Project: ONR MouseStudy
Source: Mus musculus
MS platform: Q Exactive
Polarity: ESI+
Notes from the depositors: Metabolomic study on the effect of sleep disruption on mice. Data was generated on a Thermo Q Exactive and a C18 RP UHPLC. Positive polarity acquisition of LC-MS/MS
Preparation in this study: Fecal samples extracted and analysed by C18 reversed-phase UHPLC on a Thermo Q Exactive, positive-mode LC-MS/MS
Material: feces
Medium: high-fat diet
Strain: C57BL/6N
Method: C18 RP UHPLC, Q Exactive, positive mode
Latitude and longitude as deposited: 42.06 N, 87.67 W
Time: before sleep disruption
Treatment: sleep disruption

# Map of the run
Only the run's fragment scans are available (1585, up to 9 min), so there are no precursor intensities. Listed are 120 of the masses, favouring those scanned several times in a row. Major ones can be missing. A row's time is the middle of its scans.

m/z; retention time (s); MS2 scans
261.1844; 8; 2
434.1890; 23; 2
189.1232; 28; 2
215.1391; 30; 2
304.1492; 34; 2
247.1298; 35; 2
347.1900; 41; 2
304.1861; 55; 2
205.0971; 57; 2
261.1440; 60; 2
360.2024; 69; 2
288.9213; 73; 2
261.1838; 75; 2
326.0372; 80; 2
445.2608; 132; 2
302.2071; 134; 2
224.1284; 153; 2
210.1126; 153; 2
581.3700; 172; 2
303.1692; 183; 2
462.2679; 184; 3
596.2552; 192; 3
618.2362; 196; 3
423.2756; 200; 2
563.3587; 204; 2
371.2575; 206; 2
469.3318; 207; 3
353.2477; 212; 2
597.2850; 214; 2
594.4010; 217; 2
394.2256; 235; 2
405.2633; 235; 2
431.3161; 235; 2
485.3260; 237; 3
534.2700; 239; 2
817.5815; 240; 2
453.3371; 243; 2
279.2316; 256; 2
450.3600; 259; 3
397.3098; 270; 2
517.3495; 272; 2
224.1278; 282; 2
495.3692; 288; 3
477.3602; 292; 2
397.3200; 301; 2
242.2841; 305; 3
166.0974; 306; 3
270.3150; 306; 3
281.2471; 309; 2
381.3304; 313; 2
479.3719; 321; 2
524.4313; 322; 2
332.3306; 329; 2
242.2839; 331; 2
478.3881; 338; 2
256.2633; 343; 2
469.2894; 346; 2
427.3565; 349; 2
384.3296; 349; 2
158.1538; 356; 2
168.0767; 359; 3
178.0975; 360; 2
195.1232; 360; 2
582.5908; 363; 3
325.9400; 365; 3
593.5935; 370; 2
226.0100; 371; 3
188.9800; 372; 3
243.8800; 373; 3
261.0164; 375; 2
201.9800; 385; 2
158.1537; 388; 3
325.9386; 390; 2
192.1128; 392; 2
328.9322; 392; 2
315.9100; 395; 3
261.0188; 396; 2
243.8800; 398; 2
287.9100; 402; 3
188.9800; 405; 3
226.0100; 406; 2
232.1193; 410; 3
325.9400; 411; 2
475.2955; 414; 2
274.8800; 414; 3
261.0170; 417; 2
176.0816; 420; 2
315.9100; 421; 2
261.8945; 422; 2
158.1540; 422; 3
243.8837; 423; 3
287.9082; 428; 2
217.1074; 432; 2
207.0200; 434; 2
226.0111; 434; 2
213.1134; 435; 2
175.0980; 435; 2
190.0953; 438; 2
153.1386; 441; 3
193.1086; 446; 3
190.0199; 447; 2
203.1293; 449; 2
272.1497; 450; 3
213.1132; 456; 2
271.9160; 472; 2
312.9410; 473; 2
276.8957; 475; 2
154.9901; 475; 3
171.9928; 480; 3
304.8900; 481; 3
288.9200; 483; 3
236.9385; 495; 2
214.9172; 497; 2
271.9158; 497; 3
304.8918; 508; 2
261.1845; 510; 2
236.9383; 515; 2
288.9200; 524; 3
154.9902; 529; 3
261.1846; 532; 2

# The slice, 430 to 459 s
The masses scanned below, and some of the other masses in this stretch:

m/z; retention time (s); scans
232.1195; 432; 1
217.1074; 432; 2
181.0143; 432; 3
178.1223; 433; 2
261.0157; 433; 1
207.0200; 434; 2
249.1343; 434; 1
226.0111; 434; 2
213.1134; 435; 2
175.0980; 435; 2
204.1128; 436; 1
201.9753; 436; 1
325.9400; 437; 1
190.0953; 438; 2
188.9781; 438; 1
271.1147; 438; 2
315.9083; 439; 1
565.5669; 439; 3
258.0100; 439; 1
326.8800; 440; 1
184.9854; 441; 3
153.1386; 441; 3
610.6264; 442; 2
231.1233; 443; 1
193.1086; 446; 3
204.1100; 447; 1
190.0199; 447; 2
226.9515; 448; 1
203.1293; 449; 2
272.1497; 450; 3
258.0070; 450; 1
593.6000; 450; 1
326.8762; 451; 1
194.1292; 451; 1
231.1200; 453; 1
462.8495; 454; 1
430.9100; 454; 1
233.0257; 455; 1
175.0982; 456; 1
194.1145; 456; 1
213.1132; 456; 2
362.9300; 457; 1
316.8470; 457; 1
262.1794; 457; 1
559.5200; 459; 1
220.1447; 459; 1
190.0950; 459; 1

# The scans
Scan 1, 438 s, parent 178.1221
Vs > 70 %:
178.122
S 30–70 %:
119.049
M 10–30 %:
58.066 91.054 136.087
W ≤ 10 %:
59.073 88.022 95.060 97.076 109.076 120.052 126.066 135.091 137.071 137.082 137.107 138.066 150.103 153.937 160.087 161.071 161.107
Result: Ion formula probably C11H16NO+. This spectrum alone may not be enough to confirm it.
Fragment ions:
m/z 178.122 precursor
m/z 119.049 C8H7O+
m/z 91.054 C7H7+
m/z 58.066 C3H8N+

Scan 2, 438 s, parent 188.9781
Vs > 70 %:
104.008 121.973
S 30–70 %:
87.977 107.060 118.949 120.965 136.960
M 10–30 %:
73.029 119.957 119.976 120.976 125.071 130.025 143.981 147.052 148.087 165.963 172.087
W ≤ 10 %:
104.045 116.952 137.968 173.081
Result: Likely inorganic or metal-containing ion. This scan alone may not settle the call.

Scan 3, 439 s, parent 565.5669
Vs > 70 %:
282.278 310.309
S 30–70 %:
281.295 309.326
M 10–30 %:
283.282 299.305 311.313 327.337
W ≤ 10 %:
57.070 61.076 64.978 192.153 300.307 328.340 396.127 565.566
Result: Likely N-[2-(hexadecanoylamino)ethyl]octadecanamide, CCCCCCCCCCCCCCCCCC(=O)NCCNC(=O)CCCCCCCCCCCCCCC or a close isomer (C36H72N2O2, [M+H]+). Likely class: Fatty Acyls.
Fragment ions:
m/z 565.566 precursor
m/z 327.337 C20H43N2O+
m/z 310.309 C20H40NO+
m/z 309.326 C20H41N2+
m/z 299.305 C18H39N2O+
m/z 282.278 C18H36NO+
m/z 281.295 C18H37N2+

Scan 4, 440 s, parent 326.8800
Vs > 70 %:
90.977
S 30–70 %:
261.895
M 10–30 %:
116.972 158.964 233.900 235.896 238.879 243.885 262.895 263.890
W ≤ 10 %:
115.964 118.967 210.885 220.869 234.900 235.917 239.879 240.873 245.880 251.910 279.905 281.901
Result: Likely inorganic or metal-containing ion.

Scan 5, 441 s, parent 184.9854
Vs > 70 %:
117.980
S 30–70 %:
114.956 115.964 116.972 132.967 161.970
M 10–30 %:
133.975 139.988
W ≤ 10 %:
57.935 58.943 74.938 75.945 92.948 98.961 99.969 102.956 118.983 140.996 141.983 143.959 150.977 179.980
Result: Likely inorganic or metal-containing ion.

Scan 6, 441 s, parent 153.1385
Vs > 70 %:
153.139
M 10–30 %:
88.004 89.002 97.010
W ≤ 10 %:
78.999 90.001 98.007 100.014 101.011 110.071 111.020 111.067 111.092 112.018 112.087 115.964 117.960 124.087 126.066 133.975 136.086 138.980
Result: Ion formula probably C9H17N2+. This spectrum alone may not be enough to confirm it.

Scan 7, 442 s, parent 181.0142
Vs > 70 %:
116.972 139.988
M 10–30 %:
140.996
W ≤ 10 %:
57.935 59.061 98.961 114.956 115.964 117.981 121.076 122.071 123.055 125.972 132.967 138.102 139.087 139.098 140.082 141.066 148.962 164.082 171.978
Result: Likely inorganic or metal-containing ion.

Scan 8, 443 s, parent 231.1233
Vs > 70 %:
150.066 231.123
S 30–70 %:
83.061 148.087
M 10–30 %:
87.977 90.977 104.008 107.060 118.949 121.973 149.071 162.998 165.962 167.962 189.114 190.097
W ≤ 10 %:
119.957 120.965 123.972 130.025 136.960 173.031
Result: Ion formula probably C12H15N4O+. This spectrum alone may not be enough to confirm it.
Fragment ions:
m/z 231.123 precursor
m/z 190.097 C10H12N3O+
m/z 189.114 C10H13N4+
m/z 150.066 C7H8N3O+
m/z 149.071 C8H9N2O+
m/z 148.087 C8H10N3+
m/z 107.060 C6H7N2+
m/z 83.061 C4H7N2+

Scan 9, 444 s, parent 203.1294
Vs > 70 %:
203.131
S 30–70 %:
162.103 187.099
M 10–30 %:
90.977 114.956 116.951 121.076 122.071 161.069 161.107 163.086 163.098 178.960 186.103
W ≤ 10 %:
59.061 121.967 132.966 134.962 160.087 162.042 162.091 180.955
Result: Losses from the precursor: NH3 to 186.103. By mass alone: 161.107 C10H13N2+, 121.076 C7H9N2+.

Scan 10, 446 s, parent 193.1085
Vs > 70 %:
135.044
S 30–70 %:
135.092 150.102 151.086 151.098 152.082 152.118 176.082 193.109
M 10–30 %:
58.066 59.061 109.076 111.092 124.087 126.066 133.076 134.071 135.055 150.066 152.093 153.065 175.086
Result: Ion formula probably C9H13N4O+. Another ion of the same compound would help confirm this.
Fragment ions:
m/z 193.109 precursor
m/z 176.082 C9H10N3O+
m/z 152.082 C7H10N3O+
m/z 151.098 C7H11N4+
m/z 151.086 C8H11N2O+
m/z 150.102 C8H12N3+
m/z 150.066 C7H8N3O+
m/z 135.092 C8H11N2+
m/z 135.055 C7H7N2O+
m/z 134.071 C7H8N3+
m/z 133.076 C8H9N2+
m/z 126.066 C5H8N3O+
m/z 124.087 C6H10N3+
m/z 111.092 C6H11N2+
m/z 109.076 C6H9N2+
m/z 59.061 C2H7N2+
m/z 58.066 C3H8N+

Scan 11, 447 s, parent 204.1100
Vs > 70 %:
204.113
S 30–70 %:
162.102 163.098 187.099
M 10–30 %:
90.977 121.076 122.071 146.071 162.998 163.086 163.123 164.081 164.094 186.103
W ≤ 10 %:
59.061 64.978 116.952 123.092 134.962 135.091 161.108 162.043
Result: Ion C11H14N3O+, likely [M+H]+ of C11H13N3O; structure open.
Fragment ions:
m/z 204.113 precursor
m/z 186.103 C11H12N3+
m/z 164.094 C9H12N2O+•
m/z 164.081 C8H10N3O+
m/z 163.086 C9H11N2O+
m/z 162.102 C9H12N3+
m/z 161.108 C10H13N2+
m/z 146.071 C8H8N3+
m/z 135.091 C8H11N2+
m/z 123.092 C7H11N2+
m/z 122.071 C6H8N3+
m/z 121.076 C7H9N2+
m/z 59.061 C2H7N2+

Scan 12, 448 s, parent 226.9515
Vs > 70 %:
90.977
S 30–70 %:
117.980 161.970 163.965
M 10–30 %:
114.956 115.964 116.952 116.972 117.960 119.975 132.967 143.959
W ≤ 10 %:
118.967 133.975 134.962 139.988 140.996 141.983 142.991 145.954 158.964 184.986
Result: Likely salt cluster ion.

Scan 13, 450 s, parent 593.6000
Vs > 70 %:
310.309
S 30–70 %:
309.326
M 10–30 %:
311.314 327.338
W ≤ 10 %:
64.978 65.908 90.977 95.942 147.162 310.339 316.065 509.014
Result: Likely CCCCCCCCCCCCCCCCCC(=O)NCCNC(=O)CCCCCCCCCCCCCCCCC or a close isomer (C38H76N2O2, [M+H]+). Likely class: Fatty Acyls.
Fragment ions:
m/z 327.338 C20H43N2O+
m/z 310.309 C20H40NO+
m/z 309.326 C20H41N2+

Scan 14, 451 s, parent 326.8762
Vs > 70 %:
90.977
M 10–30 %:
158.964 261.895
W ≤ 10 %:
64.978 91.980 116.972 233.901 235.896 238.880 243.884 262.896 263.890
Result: Likely inorganic or metal-containing ion.

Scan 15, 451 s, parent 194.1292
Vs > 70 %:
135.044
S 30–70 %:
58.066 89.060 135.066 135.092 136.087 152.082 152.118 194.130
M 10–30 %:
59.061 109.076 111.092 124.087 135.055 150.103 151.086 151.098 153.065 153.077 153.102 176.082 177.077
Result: Ion C10H16N3O+, likely [M+H]+ of C10H15N3O; structure open. This scan alone may not settle the call.
Fragment ions:
m/z 194.130 precursor
m/z 153.102 C8H13N2O+
m/z 152.118 C8H14N3+
m/z 152.082 C7H10N3O+
m/z 151.086 C8H11N2O+
m/z 150.103 C8H12N3+
m/z 136.087 C7H10N3+
m/z 135.092 C8H11N2+
m/z 135.055 C7H7N2O+
m/z 124.087 C6H10N3+
m/z 111.092 C6H11N2+
m/z 109.076 C6H9N2+
m/z 59.061 C2H7N2+
m/z 58.066 C3H8N+

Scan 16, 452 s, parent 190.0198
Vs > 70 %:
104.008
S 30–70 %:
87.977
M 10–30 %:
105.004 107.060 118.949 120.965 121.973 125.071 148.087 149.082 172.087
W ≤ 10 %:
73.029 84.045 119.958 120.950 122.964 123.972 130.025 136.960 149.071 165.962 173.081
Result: No annotation.

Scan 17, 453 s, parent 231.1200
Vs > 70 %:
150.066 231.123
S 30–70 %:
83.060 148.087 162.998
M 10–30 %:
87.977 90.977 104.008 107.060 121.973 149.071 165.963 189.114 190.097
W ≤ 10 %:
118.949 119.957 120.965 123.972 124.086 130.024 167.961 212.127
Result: By mass alone: 124.086 C6H10N3+, 107.060 C6H7N2+, 83.060 C4H7N2+.

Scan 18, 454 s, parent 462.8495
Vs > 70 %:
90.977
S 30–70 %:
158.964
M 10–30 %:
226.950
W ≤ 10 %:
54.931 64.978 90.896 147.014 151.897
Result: Likely salt cluster ion: C4H8O10Cl2Na6K+.

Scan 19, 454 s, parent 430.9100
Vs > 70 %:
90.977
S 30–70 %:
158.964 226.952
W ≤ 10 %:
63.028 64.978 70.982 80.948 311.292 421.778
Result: Likely salt cluster ion.

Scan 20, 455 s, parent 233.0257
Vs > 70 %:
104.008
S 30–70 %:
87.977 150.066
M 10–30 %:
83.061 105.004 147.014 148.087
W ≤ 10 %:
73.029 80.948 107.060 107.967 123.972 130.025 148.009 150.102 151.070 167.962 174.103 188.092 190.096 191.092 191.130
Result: By mass alone: 73.029 C3H5O2+.

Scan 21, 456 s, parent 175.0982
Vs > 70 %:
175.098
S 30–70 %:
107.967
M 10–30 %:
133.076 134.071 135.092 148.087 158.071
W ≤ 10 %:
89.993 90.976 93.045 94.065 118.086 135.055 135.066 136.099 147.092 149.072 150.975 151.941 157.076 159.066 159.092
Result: Ion formula probably C9H11N4+.
Fragment ions:
m/z 175.098 precursor
m/z 159.066 C8H7N4+
m/z 158.071 C9H8N3+
m/z 148.087 C8H10N3+
m/z 135.092 C8H11N2+
m/z 135.066 C6H7N4+
m/z 134.071 C7H8N3+
m/z 133.076 C8H9N2+
m/z 94.065 C6H8N+
m/z 93.045 C5H5N2+

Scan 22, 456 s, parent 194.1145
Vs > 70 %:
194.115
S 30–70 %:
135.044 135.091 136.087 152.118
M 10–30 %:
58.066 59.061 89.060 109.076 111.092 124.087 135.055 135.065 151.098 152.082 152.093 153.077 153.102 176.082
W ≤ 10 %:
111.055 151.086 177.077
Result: By mass alone: 152.118 C8H14N3+, 135.091 C8H11N2+, 89.060 C4H9O2+, 59.061 C2H7N2+, 58.066 C3H8N+. Often a marker: 89.060 (polyethylene glycol unit); isomers are possible.

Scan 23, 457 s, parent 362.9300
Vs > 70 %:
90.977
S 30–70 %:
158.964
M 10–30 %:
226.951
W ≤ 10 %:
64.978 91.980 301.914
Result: Likely salt cluster ion.

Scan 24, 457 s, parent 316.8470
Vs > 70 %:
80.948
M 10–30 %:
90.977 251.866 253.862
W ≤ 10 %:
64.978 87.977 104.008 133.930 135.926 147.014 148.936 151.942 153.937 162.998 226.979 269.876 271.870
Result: Likely inorganic or metal-containing ion.

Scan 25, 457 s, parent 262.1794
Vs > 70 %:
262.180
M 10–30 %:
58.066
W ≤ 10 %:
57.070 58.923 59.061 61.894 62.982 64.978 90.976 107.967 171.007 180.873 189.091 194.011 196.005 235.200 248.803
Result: The ion is C16H24NO2+. This scan alone may not settle the call.

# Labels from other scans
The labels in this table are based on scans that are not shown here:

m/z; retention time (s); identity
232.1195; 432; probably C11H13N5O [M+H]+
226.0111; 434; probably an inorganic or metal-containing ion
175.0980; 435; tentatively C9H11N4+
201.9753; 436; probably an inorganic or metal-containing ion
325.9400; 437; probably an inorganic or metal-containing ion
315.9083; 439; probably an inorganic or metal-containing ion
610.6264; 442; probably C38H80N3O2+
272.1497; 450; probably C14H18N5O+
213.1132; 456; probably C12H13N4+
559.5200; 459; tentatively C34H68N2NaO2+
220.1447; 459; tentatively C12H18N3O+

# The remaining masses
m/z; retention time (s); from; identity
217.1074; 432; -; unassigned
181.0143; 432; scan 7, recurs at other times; probably an inorganic or metal-containing ion (perhaps background, or a peak's tail)
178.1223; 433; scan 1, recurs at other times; tentatively C11H16NO+ (perhaps background, or a peak's tail)
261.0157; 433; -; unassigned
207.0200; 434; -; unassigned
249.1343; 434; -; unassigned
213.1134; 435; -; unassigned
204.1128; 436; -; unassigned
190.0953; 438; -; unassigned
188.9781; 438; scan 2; probably an inorganic or metal-containing ion
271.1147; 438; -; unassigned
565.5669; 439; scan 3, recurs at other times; likely N-[2-(hexadecanoylamino)ethyl]octadecanamide or an isomer, C36H72N2O2 [M+H]+, usually a lab contaminant (perhaps background, or a peak's tail)
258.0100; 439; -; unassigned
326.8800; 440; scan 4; probably an inorganic or metal-containing ion
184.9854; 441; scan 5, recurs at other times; probably an inorganic or metal-containing ion (perhaps background, or a peak's tail)
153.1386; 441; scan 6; tentatively C9H17N2+
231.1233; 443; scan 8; tentatively C12H15N4O+
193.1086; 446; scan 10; tentatively C9H13N4O+
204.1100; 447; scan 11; probably C11H13N3O [M+H]+
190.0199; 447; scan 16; unassigned
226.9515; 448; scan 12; probably a salt cluster ion
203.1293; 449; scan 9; unassigned
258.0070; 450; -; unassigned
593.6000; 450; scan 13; likely CCCCCCCCCCCCCCCCCC(=O)NCCNC(=O)CCCCCCCCCCCCCCCCC or an isomer, C38H76N2O2 [M+H]+, usually a lab contaminant
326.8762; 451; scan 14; probably an inorganic or metal-containing ion
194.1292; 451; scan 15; probably C10H15N3O [M+H]+
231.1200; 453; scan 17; unassigned
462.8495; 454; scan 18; probably a salt cluster ion
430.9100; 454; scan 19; probably a salt cluster ion
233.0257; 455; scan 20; unassigned
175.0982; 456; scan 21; tentatively C9H11N4+
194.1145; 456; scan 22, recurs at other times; unassigned (perhaps background, or a peak's tail)
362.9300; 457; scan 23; probably a salt cluster ion
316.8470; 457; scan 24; probably an inorganic or metal-containing ion
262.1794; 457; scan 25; probably C16H24NO2+
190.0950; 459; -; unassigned